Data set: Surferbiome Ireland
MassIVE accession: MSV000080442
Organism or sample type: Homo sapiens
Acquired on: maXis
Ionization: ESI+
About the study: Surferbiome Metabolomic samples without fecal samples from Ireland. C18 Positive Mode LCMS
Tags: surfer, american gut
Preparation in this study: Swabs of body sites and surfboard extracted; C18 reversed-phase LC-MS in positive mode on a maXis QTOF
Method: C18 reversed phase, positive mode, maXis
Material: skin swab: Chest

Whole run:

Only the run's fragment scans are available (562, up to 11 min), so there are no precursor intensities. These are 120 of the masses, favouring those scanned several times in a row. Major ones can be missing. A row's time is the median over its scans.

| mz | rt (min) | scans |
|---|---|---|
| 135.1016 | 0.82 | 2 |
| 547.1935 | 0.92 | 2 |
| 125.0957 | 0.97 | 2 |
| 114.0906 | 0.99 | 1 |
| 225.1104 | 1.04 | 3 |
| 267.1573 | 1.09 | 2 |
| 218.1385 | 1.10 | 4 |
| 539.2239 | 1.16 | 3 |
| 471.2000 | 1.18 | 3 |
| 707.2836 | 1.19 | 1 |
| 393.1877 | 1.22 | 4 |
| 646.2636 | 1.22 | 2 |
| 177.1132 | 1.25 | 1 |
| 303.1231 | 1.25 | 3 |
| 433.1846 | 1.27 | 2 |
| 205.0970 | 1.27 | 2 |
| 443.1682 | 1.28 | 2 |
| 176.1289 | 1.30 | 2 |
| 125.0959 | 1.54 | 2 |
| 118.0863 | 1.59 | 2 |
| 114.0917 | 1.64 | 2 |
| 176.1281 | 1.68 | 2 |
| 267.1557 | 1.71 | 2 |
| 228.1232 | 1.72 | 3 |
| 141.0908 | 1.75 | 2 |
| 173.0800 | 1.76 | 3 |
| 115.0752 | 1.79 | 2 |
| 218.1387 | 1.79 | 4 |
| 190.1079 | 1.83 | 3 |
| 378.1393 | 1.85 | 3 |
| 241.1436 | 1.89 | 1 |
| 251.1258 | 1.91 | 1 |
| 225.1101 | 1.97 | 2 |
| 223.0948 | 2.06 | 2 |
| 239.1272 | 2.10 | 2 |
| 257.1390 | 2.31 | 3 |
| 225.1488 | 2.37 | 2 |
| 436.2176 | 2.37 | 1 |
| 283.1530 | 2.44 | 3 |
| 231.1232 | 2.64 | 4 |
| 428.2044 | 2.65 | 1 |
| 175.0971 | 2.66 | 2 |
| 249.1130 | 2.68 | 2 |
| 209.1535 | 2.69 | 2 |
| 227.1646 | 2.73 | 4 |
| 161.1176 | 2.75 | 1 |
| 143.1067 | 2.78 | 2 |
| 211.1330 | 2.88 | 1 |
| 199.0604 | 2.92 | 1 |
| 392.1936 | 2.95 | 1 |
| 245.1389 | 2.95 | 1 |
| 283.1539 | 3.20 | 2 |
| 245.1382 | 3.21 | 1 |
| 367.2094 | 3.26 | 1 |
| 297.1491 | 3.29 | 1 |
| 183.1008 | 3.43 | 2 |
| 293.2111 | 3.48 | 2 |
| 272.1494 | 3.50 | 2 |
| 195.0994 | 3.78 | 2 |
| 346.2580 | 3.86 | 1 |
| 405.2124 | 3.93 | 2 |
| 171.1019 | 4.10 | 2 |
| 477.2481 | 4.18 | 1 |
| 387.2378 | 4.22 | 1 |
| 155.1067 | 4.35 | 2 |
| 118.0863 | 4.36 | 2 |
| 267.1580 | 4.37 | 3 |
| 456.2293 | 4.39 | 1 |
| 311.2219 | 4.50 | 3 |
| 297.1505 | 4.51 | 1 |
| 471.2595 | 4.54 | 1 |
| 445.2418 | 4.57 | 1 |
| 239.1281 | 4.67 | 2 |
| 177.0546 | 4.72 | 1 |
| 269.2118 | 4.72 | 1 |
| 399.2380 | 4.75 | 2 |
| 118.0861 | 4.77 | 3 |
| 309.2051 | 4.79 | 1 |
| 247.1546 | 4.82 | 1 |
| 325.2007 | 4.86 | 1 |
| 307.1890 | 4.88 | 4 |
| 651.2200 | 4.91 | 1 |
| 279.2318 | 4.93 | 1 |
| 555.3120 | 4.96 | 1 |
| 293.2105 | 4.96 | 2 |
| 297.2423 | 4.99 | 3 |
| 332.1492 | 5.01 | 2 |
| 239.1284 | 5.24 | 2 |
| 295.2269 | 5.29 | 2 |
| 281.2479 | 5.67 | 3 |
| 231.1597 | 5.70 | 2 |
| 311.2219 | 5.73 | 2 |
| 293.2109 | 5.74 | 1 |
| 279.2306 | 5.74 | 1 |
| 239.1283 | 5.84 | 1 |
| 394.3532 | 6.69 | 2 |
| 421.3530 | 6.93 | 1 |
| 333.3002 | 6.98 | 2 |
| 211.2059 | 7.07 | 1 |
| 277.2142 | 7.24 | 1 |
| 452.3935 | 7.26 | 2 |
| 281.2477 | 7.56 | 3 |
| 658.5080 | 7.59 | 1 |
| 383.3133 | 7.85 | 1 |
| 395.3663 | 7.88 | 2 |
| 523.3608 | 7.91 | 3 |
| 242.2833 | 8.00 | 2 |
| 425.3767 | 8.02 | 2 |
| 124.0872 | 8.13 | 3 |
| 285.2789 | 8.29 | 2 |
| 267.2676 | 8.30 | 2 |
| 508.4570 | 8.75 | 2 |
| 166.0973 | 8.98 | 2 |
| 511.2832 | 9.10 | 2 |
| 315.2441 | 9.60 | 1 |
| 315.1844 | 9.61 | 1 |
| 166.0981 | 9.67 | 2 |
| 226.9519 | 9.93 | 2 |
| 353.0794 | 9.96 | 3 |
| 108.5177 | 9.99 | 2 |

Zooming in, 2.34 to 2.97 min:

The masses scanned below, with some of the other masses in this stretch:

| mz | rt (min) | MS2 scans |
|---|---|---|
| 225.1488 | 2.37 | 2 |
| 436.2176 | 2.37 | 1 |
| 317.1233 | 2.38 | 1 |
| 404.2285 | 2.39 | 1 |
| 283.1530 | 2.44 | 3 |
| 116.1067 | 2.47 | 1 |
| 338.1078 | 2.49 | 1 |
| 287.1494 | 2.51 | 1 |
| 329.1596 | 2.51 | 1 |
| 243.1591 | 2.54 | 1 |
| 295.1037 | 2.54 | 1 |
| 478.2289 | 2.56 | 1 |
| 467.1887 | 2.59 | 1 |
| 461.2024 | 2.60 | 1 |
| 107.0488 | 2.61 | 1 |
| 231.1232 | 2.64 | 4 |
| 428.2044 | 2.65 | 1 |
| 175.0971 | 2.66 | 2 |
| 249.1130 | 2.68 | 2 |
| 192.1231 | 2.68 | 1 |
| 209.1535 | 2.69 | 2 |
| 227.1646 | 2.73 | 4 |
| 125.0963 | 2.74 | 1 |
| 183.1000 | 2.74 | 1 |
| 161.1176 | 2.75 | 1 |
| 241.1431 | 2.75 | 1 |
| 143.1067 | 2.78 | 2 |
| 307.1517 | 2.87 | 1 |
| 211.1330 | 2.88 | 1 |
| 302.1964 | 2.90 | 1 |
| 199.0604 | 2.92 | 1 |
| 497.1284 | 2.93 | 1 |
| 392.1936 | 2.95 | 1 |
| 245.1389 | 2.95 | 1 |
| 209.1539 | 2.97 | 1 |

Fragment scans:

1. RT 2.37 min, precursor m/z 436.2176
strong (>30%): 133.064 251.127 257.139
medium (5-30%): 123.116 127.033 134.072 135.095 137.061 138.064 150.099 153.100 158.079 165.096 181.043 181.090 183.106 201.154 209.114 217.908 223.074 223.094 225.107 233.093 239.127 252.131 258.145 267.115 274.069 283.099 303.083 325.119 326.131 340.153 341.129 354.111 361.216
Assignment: By mass alone: 123.116 C9H15+. No confident formula. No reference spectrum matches.

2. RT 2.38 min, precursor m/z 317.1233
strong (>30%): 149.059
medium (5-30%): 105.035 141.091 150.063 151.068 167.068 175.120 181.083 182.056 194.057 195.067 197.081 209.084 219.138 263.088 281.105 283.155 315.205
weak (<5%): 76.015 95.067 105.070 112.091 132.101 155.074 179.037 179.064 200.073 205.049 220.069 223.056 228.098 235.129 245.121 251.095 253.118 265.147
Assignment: C14H21O8+; most likely C14H20O8 as [M+H]+. No structure assigned. This scan alone may not settle the call.
Peak formulas, by exact mass:
205.049: C11H9O4+
197.081: C10H13O4+
194.057: C10H10O4+•
149.059: C9H9O2+
141.091: C8H13O2+
105.070: C8H9+

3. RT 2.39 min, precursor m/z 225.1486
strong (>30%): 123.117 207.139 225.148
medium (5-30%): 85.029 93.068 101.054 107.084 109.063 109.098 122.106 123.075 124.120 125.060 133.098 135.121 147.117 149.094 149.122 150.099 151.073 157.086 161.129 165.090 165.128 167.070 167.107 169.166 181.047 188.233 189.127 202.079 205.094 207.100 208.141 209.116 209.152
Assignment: The ion is C13H21O3+.
Peak formulas, by exact mass:
225.148: precursor
207.139: C13H19O2+ (H2O lost)
189.127: C13H17O+ (2 H2O lost)
167.107: C10H15O2+ (C3H6O lost)
167.070: C9H11O3+ (C4H10 lost)
165.128: C11H17O+ (C2H4O2 lost)
157.086: C8H13O3+ (C5H8 lost)
147.117: C11H15+ (C2H6O3 lost)
125.060: C7H9O2+
123.117: C9H15+
85.029: C4H5O2+

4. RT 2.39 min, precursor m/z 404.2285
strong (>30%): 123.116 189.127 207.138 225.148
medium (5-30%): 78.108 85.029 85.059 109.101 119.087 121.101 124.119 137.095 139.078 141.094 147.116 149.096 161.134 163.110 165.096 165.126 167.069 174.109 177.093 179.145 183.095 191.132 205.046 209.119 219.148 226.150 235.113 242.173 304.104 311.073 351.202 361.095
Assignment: C19H34NO8+; most likely C19H30O8 as [M+NH4]+. No structure assigned.
Peak formulas, by exact mass:
351.202: C16H31O8+ (C3H3N lost)
304.104: C12H18NO8+
225.148: C13H21O3+
209.119: C15H15N+•
207.138: C13H19O2+
189.127: C13H17O+
165.126: C11H17O+
149.096: C10H13O+
147.116: C11H15+
137.095: C9H13O+
123.116: C9H15+
121.101: C9H13+
109.101: C8H13+
85.029: C4H5O2+
Ranked candidates for C19H30O8 [M+NH4]+:
CC(=O)C=C(O)C1=C(C)CC(OC2OC(CO)C(O)C(O)C2O)CC1(C)C: 0.08
CC(=O)C=CC12OC1(C)CC(OC1OC(CO)C(O)C(O)C1O)CC2(C)C: 0.07
CC(=O)CCC1=C(C)C(=O)C(OC2OC(CO)C(O)C(O)C2O)CC1(C)C: 0.06
none of these: 0.79

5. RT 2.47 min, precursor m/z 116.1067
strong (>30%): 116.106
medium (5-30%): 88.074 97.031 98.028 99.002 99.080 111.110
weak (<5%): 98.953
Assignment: Best ion formula, uncertain: C6H14NO+.

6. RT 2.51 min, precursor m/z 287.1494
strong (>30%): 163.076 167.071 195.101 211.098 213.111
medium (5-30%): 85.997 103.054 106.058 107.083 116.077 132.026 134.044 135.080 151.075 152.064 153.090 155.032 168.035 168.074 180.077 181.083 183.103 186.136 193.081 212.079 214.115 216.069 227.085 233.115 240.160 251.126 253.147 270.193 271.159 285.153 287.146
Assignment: Best ion formula, uncertain: C14H23O6+.
Peak formulas, by exact mass:
287.146: precursor
251.126: C14H19O4+ (2 H2O lost)
213.111: C11H17O4+ (C3H6O2 lost)
195.101: C11H15O3+ (C3H8O3 lost)
167.071: C9H11O3+
153.090: C9H13O2+
151.075: C9H11O2+
135.080: C9H11O+
103.054: C8H7+

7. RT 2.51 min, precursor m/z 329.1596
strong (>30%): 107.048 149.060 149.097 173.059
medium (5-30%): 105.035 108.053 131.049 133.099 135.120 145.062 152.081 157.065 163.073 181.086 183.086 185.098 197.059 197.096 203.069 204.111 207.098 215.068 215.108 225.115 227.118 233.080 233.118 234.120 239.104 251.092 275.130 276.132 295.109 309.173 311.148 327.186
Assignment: C16H25O7+; most likely C16H24O7 as [M+H]+. No structure assigned.
Peak formulas, by exact mass:
311.148: C16H23O6+ (H2O lost)
251.092: C13H15O5+
233.118: C14H17O3+
233.080: C13H13O4+
215.108: C14H15O2+
197.096: C14H13O+
197.059: C13H9O2+
183.086: C6H15O6+
181.086: C10H13O3+
173.059: C11H9O2+
157.065: C11H9O+
149.060: C9H9O2+
131.049: C9H7O+
Ranked candidates for C16H24O7 [M+H]+:
CC(O)CCc1ccc(OC2OC(CO)C(O)C(O)C2O)cc1: 0.08
Rhododendrin, CC(CCc1ccc(O)cc1)OC1OC(CO)C(O)C(O)C1O: 0.05
none of these: 0.87

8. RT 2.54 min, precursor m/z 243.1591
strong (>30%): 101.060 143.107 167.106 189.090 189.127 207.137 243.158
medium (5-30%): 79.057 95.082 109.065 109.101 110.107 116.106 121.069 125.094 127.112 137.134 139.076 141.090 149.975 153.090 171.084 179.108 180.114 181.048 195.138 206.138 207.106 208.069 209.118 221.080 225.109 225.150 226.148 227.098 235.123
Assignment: Best ion formula, uncertain: C13H23O4+.

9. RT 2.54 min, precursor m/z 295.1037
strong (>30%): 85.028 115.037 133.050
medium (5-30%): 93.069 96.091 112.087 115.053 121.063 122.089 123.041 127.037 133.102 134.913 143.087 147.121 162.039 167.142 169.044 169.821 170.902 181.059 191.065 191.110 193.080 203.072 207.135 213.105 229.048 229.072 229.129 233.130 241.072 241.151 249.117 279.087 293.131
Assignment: Best ion formula, uncertain: C11H19O9+. Some main peaks are unassigned, so the spectrum may be mixed.

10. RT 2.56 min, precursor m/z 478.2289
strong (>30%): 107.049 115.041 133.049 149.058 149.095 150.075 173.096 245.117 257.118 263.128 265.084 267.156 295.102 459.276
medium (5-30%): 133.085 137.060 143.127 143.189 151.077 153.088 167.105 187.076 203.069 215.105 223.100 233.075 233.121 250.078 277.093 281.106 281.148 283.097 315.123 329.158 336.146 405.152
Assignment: The ion is C21H36NO11+.
Peak formulas, by exact mass:
329.158: C16H25O7+
315.123: C18H19O5+
295.102: C11H19O9+
277.093: C11H17O8+
257.118: C16H17O3+
245.117: C15H17O3+
233.121: C17H15N+•
223.100: C15H13NO+•
187.076: C12H11O2+
173.096: C12H13O+
150.075: C5H12NO4+
149.095: C10H13O+
137.060: C8H9O2+
133.085: C6H13O3+
133.049: C5H9O4+
107.049: C7H7O+

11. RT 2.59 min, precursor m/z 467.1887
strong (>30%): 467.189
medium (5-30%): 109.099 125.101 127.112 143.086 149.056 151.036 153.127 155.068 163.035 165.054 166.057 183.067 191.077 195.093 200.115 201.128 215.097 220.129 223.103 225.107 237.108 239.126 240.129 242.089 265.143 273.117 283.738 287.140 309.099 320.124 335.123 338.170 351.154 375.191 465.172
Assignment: Best ion formula, uncertain: C21H32NaO10+. This ion alone may not settle the call.

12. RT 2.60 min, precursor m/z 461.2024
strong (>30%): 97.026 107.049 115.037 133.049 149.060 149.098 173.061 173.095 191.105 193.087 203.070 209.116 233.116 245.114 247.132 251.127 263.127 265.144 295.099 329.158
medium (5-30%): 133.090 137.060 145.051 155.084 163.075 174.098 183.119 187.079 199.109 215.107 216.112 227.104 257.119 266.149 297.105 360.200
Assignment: [M+H]+ of C21H32O11; probably CC(CCc1ccc(O)cc1)OC1OC(COC2OCC(O)(CO)C2O)C(O)C(O)C1O or a near isomer.
Peak formulas, by exact mass:
329.158: C16H25O7+
265.144: C15H21O4+
263.127: C15H19O4+
251.127: C14H19O4+
247.132: C15H19O3+
233.116: C14H17O3+
215.107: C14H15O2+
209.116: C12H17O3+
203.070: C12H11O3+
193.087: C11H13O3+
173.095: C12H13O+
173.061: C11H9O2+
163.075: C10H11O2+
149.060: C9H9O2+
137.060: C8H9O2+
133.049: C5H9O4+
107.049: C7H7O+
Ranked candidates for C21H32O11 [M+H]+:
CC(CCc1ccc(O)cc1)OC1OC(COC2OCC(O)(CO)C2O)C(O)C(O)C1O: 0.50
CC(CCc1ccc(O)cc1)OC1OC(COC2OC(CO)C(O)C2O)C(O)C(O)C1O: 0.05
CC(CCc1ccc(O)cc1)OC1OC(COC2OCC(O)C(O)C2O)C(O)C(O)C1O: 0.03
none of these: 0.42

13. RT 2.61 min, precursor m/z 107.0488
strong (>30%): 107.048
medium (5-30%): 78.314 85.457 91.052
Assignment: Best ion formula, uncertain: C7H7O+. Possibly formed in the source.

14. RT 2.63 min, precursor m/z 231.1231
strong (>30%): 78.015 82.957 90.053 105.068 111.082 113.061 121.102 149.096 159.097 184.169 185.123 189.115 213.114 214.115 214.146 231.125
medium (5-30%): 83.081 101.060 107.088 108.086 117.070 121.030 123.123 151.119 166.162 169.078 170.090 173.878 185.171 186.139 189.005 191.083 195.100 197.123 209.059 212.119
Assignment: Neutral losses: 2 H2O to 195.100. By mass alone: 101.060 C5H9O2+. No confident formula. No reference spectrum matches.

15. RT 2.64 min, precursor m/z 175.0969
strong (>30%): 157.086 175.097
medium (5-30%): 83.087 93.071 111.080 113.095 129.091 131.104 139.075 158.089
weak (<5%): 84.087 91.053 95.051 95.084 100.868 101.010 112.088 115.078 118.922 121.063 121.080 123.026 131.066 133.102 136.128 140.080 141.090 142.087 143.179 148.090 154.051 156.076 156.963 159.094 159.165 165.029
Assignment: C8H15O4+; most likely C8H14O4 as [M+H]+. No structure assigned. This scan alone may not settle the call.
Peak formulas, by exact mass:
175.097: precursor
157.086: C8H13O3+ (H2O lost)
139.075: C8H11O2+ (2 H2O lost)
129.091: C7H13O2+ (CH2O2 lost)
111.080: C7H11O+ (CH2O2 + H2O lost)
93.071: C7H9+
Ranked candidates for C8H14O4 [M+H]+:
Suberic acid, O=C(O)CCCCCCC(=O)O: 0.14
none of these: 0.86

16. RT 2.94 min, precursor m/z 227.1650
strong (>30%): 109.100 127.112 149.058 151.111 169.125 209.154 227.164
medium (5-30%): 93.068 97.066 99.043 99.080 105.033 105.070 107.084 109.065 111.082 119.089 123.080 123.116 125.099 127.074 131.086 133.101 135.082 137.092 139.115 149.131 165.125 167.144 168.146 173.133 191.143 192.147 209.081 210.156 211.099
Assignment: The ion is C13H23O3+.
Peak formulas, by exact mass:
227.164: precursor
209.154: C13H21O2+ (H2O lost)
191.143: C13H19O+ (2 H2O lost)
173.133: C13H17+ (3 H2O lost)
167.144: C11H19O+ (C2H4O2 lost)
151.111: C10H15O+ (C3H8O2 lost)
133.101: C10H13+
131.086: C10H11+
127.112: C8H15O+
123.116: C9H15+
123.080: C8H11O+
109.100: C8H13+
109.065: C7H9O+
105.070: C8H9+
105.033: C7H5O+
99.080: C6H11O+
97.066: C6H9O+

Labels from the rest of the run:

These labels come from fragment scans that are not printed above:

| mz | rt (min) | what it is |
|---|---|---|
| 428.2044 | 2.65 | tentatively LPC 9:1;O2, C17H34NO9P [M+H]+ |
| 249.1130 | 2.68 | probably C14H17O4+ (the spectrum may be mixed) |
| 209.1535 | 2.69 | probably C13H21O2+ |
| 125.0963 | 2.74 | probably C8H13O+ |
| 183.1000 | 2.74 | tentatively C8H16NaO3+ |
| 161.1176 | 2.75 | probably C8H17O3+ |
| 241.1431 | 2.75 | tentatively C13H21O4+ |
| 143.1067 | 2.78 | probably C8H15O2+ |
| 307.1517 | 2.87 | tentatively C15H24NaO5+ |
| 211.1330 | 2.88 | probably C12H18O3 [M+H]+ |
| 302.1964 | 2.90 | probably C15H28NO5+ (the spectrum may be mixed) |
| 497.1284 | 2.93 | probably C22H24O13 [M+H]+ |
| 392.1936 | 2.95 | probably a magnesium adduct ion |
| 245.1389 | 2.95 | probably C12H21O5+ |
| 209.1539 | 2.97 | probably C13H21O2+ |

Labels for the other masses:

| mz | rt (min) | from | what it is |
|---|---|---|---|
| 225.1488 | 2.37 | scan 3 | C13H21O3+ |
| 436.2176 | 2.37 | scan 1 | unlabelled |
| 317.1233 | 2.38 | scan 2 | probably C14H20O8 [M+H]+ |
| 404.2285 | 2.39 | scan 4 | probably C19H30O8 [M+NH4]+ |
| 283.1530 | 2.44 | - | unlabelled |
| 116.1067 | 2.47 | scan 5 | tentatively C6H14NO+ |
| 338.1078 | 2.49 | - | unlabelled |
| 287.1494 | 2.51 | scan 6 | tentatively C14H23O6+ |
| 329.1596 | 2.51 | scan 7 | probably C16H24O7 [M+H]+ |
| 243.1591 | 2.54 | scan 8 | tentatively C13H23O4+ |
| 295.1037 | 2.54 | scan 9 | tentatively C11H19O9+ (the spectrum may be mixed) |
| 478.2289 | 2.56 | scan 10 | C21H36NO11+ |
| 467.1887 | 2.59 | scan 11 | tentatively C21H32NaO10+ |
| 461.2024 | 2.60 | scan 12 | likely CC(CCc1ccc(O)cc1)OC1OC(COC2OCC(O)(CO)C2O)C(O)C(O)C1O or an isomer, C21H32O11 [M+H]+ |
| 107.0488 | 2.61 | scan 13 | tentatively C7H7O+ |
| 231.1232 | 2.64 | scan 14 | unlabelled |
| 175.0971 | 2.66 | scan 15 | probably C8H14O4 [M+H]+ |
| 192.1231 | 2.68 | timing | probably [M+NH4]+ of the molecule that gives 175.0971 (C8H14O4) |
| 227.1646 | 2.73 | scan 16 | C13H23O3+ |
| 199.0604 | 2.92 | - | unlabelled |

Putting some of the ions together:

- At 2.66 min, 2 masses probably come from one molecule, C8H14O4: 175.0971 [M+H]+ and 192.1231 [M+NH4]+.